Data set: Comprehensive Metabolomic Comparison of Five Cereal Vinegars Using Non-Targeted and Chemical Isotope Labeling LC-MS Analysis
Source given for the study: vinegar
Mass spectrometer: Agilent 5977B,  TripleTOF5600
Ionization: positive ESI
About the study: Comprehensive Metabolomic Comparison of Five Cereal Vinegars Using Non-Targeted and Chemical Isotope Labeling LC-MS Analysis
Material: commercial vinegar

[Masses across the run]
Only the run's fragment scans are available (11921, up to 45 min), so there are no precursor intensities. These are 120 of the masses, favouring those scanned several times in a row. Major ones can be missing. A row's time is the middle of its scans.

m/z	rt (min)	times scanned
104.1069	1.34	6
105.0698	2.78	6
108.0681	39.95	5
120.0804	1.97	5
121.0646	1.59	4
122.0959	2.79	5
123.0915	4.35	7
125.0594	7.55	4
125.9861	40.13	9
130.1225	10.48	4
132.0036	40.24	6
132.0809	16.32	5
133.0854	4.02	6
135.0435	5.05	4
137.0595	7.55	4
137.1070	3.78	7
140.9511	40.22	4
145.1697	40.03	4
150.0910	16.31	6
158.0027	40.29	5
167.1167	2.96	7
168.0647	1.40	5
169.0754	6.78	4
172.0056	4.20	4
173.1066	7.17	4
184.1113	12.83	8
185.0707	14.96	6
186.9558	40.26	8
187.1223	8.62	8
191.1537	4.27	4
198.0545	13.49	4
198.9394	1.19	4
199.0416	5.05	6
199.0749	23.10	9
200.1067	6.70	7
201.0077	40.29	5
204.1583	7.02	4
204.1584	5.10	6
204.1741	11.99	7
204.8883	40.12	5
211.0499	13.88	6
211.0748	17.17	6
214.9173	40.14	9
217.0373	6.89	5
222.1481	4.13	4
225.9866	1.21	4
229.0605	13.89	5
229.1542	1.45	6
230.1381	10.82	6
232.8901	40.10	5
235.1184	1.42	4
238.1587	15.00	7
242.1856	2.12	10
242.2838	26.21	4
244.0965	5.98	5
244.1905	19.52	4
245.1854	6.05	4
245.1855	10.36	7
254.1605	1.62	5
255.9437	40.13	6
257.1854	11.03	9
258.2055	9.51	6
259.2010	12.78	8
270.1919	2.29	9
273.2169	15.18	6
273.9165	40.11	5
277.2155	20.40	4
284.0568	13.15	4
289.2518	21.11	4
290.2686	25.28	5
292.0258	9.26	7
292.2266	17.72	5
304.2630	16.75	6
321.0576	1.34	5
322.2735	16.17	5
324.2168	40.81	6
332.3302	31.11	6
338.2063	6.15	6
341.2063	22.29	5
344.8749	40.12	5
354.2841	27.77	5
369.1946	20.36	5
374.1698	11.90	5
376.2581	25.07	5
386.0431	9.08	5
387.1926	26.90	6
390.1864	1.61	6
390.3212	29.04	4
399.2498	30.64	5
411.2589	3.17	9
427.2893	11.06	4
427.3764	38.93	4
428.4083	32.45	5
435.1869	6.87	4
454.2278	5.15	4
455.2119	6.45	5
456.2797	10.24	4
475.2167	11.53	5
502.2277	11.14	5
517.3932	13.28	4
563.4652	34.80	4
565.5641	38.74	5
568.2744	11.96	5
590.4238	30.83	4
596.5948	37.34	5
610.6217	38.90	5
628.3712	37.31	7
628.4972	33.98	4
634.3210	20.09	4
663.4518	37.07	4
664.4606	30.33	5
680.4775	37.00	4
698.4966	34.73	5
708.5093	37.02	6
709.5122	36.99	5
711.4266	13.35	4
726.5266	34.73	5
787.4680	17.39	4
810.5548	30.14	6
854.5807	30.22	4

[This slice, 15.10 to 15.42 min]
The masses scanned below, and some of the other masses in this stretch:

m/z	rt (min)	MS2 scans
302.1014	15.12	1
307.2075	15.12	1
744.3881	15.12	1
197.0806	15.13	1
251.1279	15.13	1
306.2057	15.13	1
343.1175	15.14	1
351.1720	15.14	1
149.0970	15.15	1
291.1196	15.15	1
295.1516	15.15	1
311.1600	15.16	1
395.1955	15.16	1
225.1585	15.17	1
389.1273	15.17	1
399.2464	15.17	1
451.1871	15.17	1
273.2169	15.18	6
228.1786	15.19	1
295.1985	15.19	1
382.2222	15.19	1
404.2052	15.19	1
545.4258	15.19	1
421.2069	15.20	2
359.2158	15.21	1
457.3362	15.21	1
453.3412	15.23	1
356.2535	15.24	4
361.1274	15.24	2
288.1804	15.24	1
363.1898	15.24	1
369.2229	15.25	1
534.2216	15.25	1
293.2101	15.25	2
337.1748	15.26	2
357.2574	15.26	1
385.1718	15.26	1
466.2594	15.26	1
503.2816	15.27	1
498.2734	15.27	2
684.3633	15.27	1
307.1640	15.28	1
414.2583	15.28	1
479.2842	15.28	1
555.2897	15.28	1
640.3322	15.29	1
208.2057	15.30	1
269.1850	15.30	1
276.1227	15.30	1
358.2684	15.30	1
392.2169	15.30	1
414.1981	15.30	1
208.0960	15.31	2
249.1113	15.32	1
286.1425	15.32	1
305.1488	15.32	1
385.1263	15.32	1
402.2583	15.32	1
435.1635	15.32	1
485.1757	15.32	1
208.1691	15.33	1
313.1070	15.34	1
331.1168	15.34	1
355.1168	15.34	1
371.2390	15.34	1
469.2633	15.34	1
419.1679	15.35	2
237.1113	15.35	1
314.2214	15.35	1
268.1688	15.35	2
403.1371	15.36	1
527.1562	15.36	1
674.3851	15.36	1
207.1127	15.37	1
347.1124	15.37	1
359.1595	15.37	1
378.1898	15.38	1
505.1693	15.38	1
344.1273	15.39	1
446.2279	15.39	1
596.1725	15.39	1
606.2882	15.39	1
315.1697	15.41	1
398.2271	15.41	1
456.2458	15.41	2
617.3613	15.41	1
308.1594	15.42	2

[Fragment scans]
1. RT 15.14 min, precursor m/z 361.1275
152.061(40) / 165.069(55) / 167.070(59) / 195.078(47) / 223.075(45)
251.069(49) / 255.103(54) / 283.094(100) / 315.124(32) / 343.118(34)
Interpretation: The ion is C19H21O7+. (p = 1.00).
Peak assignments:
  343.118 C19H19O6+ (loss of H2O)
  315.124 C18H19O5+ (loss of CH2O2)
  255.103 C16H15O3+ (loss of C3H6O4)
  251.069 C16H11O3+
  223.075 C15H11O2+ (loss of C4H10O5)
  167.070 C9H11O3+ (loss of C10H10O4)
  165.069 C13H9+ (loss of C6H12O7)

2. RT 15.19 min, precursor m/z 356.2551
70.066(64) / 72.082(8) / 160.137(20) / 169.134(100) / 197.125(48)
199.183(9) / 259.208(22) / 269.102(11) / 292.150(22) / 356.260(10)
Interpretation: Fragments with one fitting formula: 169.134 C9H17N2O+, 72.082 C4H10N+, 70.066 C4H8N+.

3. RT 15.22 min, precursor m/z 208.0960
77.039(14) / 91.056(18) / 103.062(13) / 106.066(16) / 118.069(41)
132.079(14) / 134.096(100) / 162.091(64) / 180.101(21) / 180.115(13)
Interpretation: Ion C11H14NO3+, likely [M+H]+ of C11H13NO3; structure open. (p = 0.82).
Peak assignments:
  162.091 C10H12NO+ (loss of CH2O2)
  134.096 C9H12N+ (loss of C2H2O3)
  77.039 C6H5+ (loss of C5H9NO3)

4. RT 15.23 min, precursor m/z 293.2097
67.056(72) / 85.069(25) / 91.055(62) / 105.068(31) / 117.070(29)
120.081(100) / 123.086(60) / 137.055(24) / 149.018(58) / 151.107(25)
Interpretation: Fragments with one fitting formula: 117.070 C9H9+, 91.055 C7H7+.

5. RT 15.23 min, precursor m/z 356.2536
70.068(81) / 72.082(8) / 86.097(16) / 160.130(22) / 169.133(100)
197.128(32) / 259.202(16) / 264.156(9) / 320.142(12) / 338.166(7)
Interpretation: Fragments with one fitting formula: 86.097 C5H12N+, 72.082 C4H10N+.

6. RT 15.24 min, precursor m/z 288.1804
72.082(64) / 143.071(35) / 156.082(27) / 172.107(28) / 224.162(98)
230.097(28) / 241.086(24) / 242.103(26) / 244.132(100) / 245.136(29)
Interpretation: Best ion formula, uncertain: C14H26NO5+. The call may need more than this one scan.

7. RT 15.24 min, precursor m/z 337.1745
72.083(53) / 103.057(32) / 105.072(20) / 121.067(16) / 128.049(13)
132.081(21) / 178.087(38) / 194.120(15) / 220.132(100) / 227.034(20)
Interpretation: Best ion formula, uncertain: C17H25N2O5+. This scan alone may not settle the call. (p = 0.72).
Candidates for C17H24N2O5 [M+H]+, with the chance of each:
  CC(C)CC(NC(=O)C(Cc1ccccc1)NCC(=O)O)C(=O)O 0.28
  none of these 0.72
Peak assignments:
  220.132 C13H18NO2+ (loss of C4H7NO3)
  178.087 C10H12NO2+ (loss of C7H13NO3)
  132.081 C9H10N+
  128.049 C9H6N+

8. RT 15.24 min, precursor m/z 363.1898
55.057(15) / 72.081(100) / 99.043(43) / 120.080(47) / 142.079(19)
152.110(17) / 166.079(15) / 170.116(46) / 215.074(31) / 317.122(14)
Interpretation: Fragments with one fitting formula: 120.080 C8H10N+, 72.081 C4H10N+.

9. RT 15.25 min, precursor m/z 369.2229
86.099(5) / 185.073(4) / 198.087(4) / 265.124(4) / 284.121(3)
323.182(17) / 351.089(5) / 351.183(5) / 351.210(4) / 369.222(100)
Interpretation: Precursor loses C2H6O to 323.182.

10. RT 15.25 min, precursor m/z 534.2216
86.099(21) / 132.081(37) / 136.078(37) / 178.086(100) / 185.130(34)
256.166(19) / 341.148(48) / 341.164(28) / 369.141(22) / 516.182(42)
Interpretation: Best ion formula, uncertain: C29H32N3O7+. (p = 0.69).
Peak assignments:
  369.141 C27H17N2+
  341.164 C23H21N2O+ (loss of C6H11NO6)
  256.166 C12H22N3O3+
  185.130 C9H17N2O2+
  178.086 C10H12NO2+
  132.081 C9H10N+

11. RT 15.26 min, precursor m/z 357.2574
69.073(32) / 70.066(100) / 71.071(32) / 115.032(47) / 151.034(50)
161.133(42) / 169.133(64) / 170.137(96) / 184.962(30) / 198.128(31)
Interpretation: Fragments with one fitting formula: 161.133 C12H17+, 70.066 C4H8N+.

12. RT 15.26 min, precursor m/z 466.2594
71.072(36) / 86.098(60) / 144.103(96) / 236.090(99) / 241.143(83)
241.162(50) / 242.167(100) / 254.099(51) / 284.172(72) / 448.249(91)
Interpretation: Precursor loses H2O to 448.249. Fragments with one fitting formula: 86.098 C5H12N+.

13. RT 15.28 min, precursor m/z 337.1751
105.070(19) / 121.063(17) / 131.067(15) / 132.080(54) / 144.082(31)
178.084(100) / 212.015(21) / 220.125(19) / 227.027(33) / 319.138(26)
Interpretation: Ion C17H25N2O5+, likely [M+H]+ of C17H24N2O5; structure open. (p = 0.74). Likely class: Carboxylic acids and derivatives.
Candidates for C17H24N2O5 [M+H]+, with the chance of each:
  CC(C)CC(NC(=O)C(Cc1ccccc1)NCC(=O)O)C(=O)O 0.45
  none of these 0.55
Peak assignments:
  144.082 C10H10N+ (loss of C7H15NO5)
  132.080 C9H10N+
  105.070 C8H9+

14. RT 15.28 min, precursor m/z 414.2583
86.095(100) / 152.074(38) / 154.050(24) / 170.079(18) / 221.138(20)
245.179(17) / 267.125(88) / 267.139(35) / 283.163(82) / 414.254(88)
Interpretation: Fragments with one fitting formula: 86.095 C5H12N+.

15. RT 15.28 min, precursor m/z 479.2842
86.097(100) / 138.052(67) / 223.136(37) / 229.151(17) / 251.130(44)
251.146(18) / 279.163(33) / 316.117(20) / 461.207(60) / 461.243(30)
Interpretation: Fragments with one fitting formula: 86.097 C5H12N+.

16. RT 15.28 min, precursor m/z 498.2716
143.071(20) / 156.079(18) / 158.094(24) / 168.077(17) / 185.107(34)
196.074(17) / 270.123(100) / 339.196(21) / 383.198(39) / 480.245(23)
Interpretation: Unassigned.

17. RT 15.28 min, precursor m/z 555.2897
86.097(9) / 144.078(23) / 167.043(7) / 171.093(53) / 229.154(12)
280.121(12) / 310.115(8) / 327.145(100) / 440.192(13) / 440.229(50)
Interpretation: Ion C28H39N6O6+, likely [M+H]+ of C28H38N6O6; structure open. (p = 0.95).
Peak assignments:
  440.229 C23H30N5O4+ (loss of C5H9NO2)
  440.192 C22H26N5O5+ (loss of C6H13NO)
  327.145 C17H19N4O3+
  310.115 C12H16N5O5+
  229.154 C11H21N2O3+
  144.078 C5H10N3O2+
  86.097 C5H12N+

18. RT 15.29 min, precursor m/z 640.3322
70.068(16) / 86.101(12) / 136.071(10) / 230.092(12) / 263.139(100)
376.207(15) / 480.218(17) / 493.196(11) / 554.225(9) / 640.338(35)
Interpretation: Best ion formula, uncertain: C33H46N5O8+. (p = 0.70).
Candidates for C33H45N5O8 [M+H]+, with the chance of each:
  CCC(C)C(NC(=O)C(N)C(C)O)C(=O)NC(Cc1ccc(O)cc1)C(=O)N1CCCC1C(=O)NC(Cc1ccccc1)C(=O)O (in silico) 0.11
  CCC(C)C(NC(=O)C(CCCCN)NC(=O)c1cc(O)ccc1O)C(=O)NC(Cc1ccccc1)C(=O)N1CCCC1C(=O)O 0.05
  CC(C)CC(NC(=O)C(N)C(C)O)C(=O)NC(Cc1ccc(O)cc1)C(=O)N1CCCC1C(=O)NC(Cc1ccccc1)C(=O)O (in silico) 0.03
  none of these 0.81
Peak assignments:
  640.338 C33H46N5O8+ (precursor)
  554.225 C27H32N5O8+ (loss of C6H14)
  493.196 C27H29N2O7+ (loss of C6H17N3O)
  480.218 C31H30NO4+
  376.207 C16H30N3O7+
  263.139 C14H19N2O3+
  230.092 C12H12N3O2+
  136.071 C3H10N3O3+

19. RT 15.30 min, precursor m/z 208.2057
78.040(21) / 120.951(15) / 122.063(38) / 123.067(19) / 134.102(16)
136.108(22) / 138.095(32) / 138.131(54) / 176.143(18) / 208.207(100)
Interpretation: Unknown.

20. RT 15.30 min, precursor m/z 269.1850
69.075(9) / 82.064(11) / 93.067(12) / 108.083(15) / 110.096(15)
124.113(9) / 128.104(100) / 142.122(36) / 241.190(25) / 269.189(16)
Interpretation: Fragments with one fitting formula: 124.113 C8H14N+, 110.096 C7H12N+.

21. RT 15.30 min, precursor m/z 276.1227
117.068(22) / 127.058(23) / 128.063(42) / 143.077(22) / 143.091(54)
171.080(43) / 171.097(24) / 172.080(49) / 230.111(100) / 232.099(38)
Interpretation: Best ion formula, uncertain: C15H18NO4+. This scan alone may not settle the call. Some main peaks are unassigned, so the spectrum may be mixed.

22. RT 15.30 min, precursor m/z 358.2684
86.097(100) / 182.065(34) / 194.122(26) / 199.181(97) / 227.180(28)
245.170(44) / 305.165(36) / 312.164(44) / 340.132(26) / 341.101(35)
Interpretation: Best ion formula, uncertain: C18H36N3O4+.

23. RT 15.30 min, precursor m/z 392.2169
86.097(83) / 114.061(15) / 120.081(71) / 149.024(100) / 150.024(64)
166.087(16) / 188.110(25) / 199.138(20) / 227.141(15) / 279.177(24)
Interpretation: Ion C20H30N3O5+, likely [M+H]+ of C20H29N3O5; structure open. (p = 0.95). Likely class: Polypeptides.
Candidates for C20H29N3O5 [M+H]+, with the chance of each:
  CC(=O)NC(C)C(=O)NC(CC(C)C)C(=O)NC(Cc1ccccc1)C(=O)O (in silico) 0.16
  none of these 0.84
Peak assignments:
  227.141 C11H19N2O3+ (loss of C9H11NO2)
  166.087 C9H12NO2+
  149.024 C8H5O3+
  120.081 C8H10N+
  86.097 C5H12N+

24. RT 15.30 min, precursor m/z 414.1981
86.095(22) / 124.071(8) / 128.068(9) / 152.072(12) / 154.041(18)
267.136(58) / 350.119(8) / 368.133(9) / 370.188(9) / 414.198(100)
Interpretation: Ion C20H29N3NaO5+, likely [M+Na]+ of C20H29N3O5; structure open. (p = 0.93). Likely class: Polypeptides. This ion alone may not settle the call.
Peak assignments:
  414.198 C20H29N3NaO5+ (precursor)
  370.188 C19H27N2NaO4+•
  128.068 C4H11NNaO2+

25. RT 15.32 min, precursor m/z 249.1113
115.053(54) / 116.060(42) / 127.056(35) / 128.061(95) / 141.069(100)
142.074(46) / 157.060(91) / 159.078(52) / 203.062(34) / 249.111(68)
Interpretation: The ion is C14H17O4+. This scan alone may not settle the call. Some main peaks are unassigned, so the spectrum may be mixed.

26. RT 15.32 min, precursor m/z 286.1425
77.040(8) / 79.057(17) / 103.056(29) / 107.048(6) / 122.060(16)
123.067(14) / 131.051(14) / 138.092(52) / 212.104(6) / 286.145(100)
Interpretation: Fragments with one fitting formula: 77.040 C6H5+.

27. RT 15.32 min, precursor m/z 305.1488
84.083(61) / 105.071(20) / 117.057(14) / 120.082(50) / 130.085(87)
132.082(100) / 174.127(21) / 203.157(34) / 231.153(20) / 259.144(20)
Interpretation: Best ion formula, uncertain: C16H21N2O4+. This scan alone may not settle the call.

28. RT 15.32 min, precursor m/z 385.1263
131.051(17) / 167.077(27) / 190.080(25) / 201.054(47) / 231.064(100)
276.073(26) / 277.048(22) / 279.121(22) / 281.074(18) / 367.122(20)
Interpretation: Best ion formula, uncertain: C21H21O7+.

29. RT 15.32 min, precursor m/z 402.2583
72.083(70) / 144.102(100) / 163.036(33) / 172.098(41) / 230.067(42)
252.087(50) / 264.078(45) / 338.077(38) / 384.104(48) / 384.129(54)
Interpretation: Best ion formula, uncertain: C19H36N3O6+.

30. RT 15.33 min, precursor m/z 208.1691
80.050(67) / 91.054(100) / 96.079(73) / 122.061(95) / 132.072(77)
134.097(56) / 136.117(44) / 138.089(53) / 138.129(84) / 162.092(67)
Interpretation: Best ion formula, uncertain: C13H22NO+. Some main peaks are unassigned, so the spectrum may be mixed.

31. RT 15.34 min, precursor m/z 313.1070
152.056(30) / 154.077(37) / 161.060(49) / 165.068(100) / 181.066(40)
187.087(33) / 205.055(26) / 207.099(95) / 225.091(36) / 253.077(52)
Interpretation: Precursor loses C5H8O4 to 181.066.

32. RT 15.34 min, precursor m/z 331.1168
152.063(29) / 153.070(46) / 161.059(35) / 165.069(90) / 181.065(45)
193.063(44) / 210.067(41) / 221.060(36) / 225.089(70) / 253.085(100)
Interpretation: Tentatively Ficusal, COc1cc(C2Oc3c(OC)cc(C=O)cc3C2CO)ccc1O or a related isomer (C18H18O6, [M+H]+). (p = 0.51).
Candidates for C18H18O6 [M+H]+, with the chance of each:
  Ficusal, COc1cc(C2Oc3c(OC)cc(C=O)cc3C2CO)ccc1O 0.27
  COc1cc(O)cc(C2Oc3c(OC)cc(C=O)cc3C2CO)c1 0.04
  none of these 0.69
Peak assignments:
  253.085 C16H13O3+ (loss of C2H6O3)
  221.060 C15H9O2+
  210.067 C14H10O2+•
  181.065 C13H9O+ (loss of C5H10O5)
  165.069 C13H9+ (loss of C5H10O6)
  161.059 C10H9O2+ (loss of C8H10O4)
  153.070 C12H9+ (loss of C6H10O6)
  152.063 C12H8+•

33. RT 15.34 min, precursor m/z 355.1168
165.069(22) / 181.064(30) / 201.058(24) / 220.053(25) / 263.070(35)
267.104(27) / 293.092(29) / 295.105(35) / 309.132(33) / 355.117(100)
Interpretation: Best ion formula, uncertain: C20H19O6+. This ion alone may not settle the call.

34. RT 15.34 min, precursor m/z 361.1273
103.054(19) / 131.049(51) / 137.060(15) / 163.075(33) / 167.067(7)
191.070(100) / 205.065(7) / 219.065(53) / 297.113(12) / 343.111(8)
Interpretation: Ion C19H21O7+, likely [M+H]+ of C19H20O7; structure open. (p = 0.91).
Peak assignments:
  297.113 C18H17O4+ (loss of CH2O2 + H2O)
  219.065 C12H11O4+ (loss of C7H10O3)
  191.070 C11H11O3+ (loss of C8H10O4)
  163.075 C10H11O2+ (loss of C9H10O5)
  137.060 C8H9O2+
  131.049 C9H7O+
  103.054 C8H7+

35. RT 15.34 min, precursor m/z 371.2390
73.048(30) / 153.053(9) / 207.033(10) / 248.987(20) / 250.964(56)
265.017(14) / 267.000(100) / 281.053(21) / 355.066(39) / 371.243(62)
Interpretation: Likely siloxane background ion. (p = 0.95)

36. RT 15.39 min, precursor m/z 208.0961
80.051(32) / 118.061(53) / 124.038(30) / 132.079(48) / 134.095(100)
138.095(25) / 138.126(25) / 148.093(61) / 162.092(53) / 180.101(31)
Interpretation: Ion C11H14NO3+, likely [M+H]+ of C11H13NO3; structure open.

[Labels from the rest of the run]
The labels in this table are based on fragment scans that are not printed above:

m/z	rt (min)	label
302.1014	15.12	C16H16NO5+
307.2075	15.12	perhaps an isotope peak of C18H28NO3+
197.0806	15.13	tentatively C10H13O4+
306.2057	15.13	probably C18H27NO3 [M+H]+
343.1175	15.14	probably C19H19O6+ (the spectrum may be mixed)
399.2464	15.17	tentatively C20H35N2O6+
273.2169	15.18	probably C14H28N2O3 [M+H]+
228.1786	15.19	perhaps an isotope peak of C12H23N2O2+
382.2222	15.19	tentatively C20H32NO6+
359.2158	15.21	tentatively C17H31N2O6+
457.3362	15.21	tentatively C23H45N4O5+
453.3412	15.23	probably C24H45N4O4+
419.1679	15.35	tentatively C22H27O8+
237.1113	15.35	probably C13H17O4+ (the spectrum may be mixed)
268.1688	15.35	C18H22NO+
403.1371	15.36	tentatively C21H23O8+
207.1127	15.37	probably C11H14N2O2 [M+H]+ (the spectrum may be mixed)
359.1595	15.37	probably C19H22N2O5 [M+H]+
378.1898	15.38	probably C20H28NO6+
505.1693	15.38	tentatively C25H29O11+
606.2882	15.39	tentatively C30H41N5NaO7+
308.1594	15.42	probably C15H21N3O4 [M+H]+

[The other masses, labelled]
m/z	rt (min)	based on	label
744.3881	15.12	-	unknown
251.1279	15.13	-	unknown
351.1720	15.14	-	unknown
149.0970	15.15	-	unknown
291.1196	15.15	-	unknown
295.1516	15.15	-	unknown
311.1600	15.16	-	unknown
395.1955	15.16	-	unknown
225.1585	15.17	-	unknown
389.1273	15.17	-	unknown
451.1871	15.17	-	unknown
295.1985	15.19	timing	probably [M+Na]+ of the molecule that gives 273.2169 (C14H28N2O3)
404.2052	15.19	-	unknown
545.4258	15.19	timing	probably [2M+H]+ of the molecule that gives 273.2169 (C14H28N2O3)
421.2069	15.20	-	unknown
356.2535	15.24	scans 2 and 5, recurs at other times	unknown (perhaps background, or a peak's tail)
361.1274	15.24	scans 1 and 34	probably C19H20O7 [M+H]+
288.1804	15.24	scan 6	tentatively C14H26NO5+
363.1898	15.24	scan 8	unknown
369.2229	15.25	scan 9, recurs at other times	unknown (perhaps background, or a peak's tail)
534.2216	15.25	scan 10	tentatively C29H32N3O7+
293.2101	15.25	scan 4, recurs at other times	unknown (perhaps background, or a peak's tail)
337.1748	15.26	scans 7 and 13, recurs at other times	probably C17H24N2O5 [M+H]+ (perhaps background, or a peak's tail)
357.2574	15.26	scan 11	unknown
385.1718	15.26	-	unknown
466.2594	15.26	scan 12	unknown
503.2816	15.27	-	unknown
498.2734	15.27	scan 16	unknown
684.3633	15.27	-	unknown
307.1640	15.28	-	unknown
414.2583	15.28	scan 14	unknown
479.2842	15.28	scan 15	unknown
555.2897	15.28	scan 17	probably C28H38N6O6 [M+H]+
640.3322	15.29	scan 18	tentatively C33H46N5O8+
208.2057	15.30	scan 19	unknown
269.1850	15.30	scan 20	unknown
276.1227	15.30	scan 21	tentatively C15H18NO4+ (the spectrum may be mixed)
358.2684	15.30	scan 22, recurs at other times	tentatively C18H36N3O4+ (perhaps background, or a peak's tail)
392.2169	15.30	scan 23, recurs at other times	probably C20H29N3O5 [M+H]+ (perhaps background, or a peak's tail)
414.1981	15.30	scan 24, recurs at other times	probably C20H29N3O5 [M+Na]+ (perhaps background, or a peak's tail)
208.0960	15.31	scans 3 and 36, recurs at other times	probably C11H13NO3 [M+H]+ (perhaps background, or a peak's tail)
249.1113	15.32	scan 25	probably C14H17O4+ (the spectrum may be mixed)
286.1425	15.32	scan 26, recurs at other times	unknown (perhaps background, or a peak's tail)
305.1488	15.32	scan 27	tentatively C16H21N2O4+
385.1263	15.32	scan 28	tentatively C21H21O7+
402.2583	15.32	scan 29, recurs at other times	tentatively C19H36N3O6+ (perhaps background, or a peak's tail)
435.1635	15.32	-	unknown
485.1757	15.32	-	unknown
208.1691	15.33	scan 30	tentatively C13H22NO+ (the spectrum may be mixed)
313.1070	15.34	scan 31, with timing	probably [M+H-H2O]+ of the molecule that gives 331.1168 (tentatively Ficusal or an isomer)
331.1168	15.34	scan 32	tentatively Ficusal or an isomer, C18H18O6 [M+H]+
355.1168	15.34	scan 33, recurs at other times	tentatively C20H19O6+ (perhaps background, or a peak's tail)
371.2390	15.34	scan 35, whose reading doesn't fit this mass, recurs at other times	unknown (perhaps background, or a peak's tail)
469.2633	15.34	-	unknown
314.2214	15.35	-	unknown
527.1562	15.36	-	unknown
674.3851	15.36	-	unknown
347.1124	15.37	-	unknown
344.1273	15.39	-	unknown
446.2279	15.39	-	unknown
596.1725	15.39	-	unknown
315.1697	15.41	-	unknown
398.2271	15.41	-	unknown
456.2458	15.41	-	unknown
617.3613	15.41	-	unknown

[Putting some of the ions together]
- At 15.18 min, 3 masses probably come from one molecule, C14H28N2O3: 273.2169 [M+H]+, 295.1985 [M+Na]+ and 545.4258 [2M+H]+.
- At 15.34 min, 2 masses probably come from one molecule, tentatively Ficusal or an isomer (C18H18O6): 331.1168 [M+H]+ and 313.1070 [M+H-H2O]+.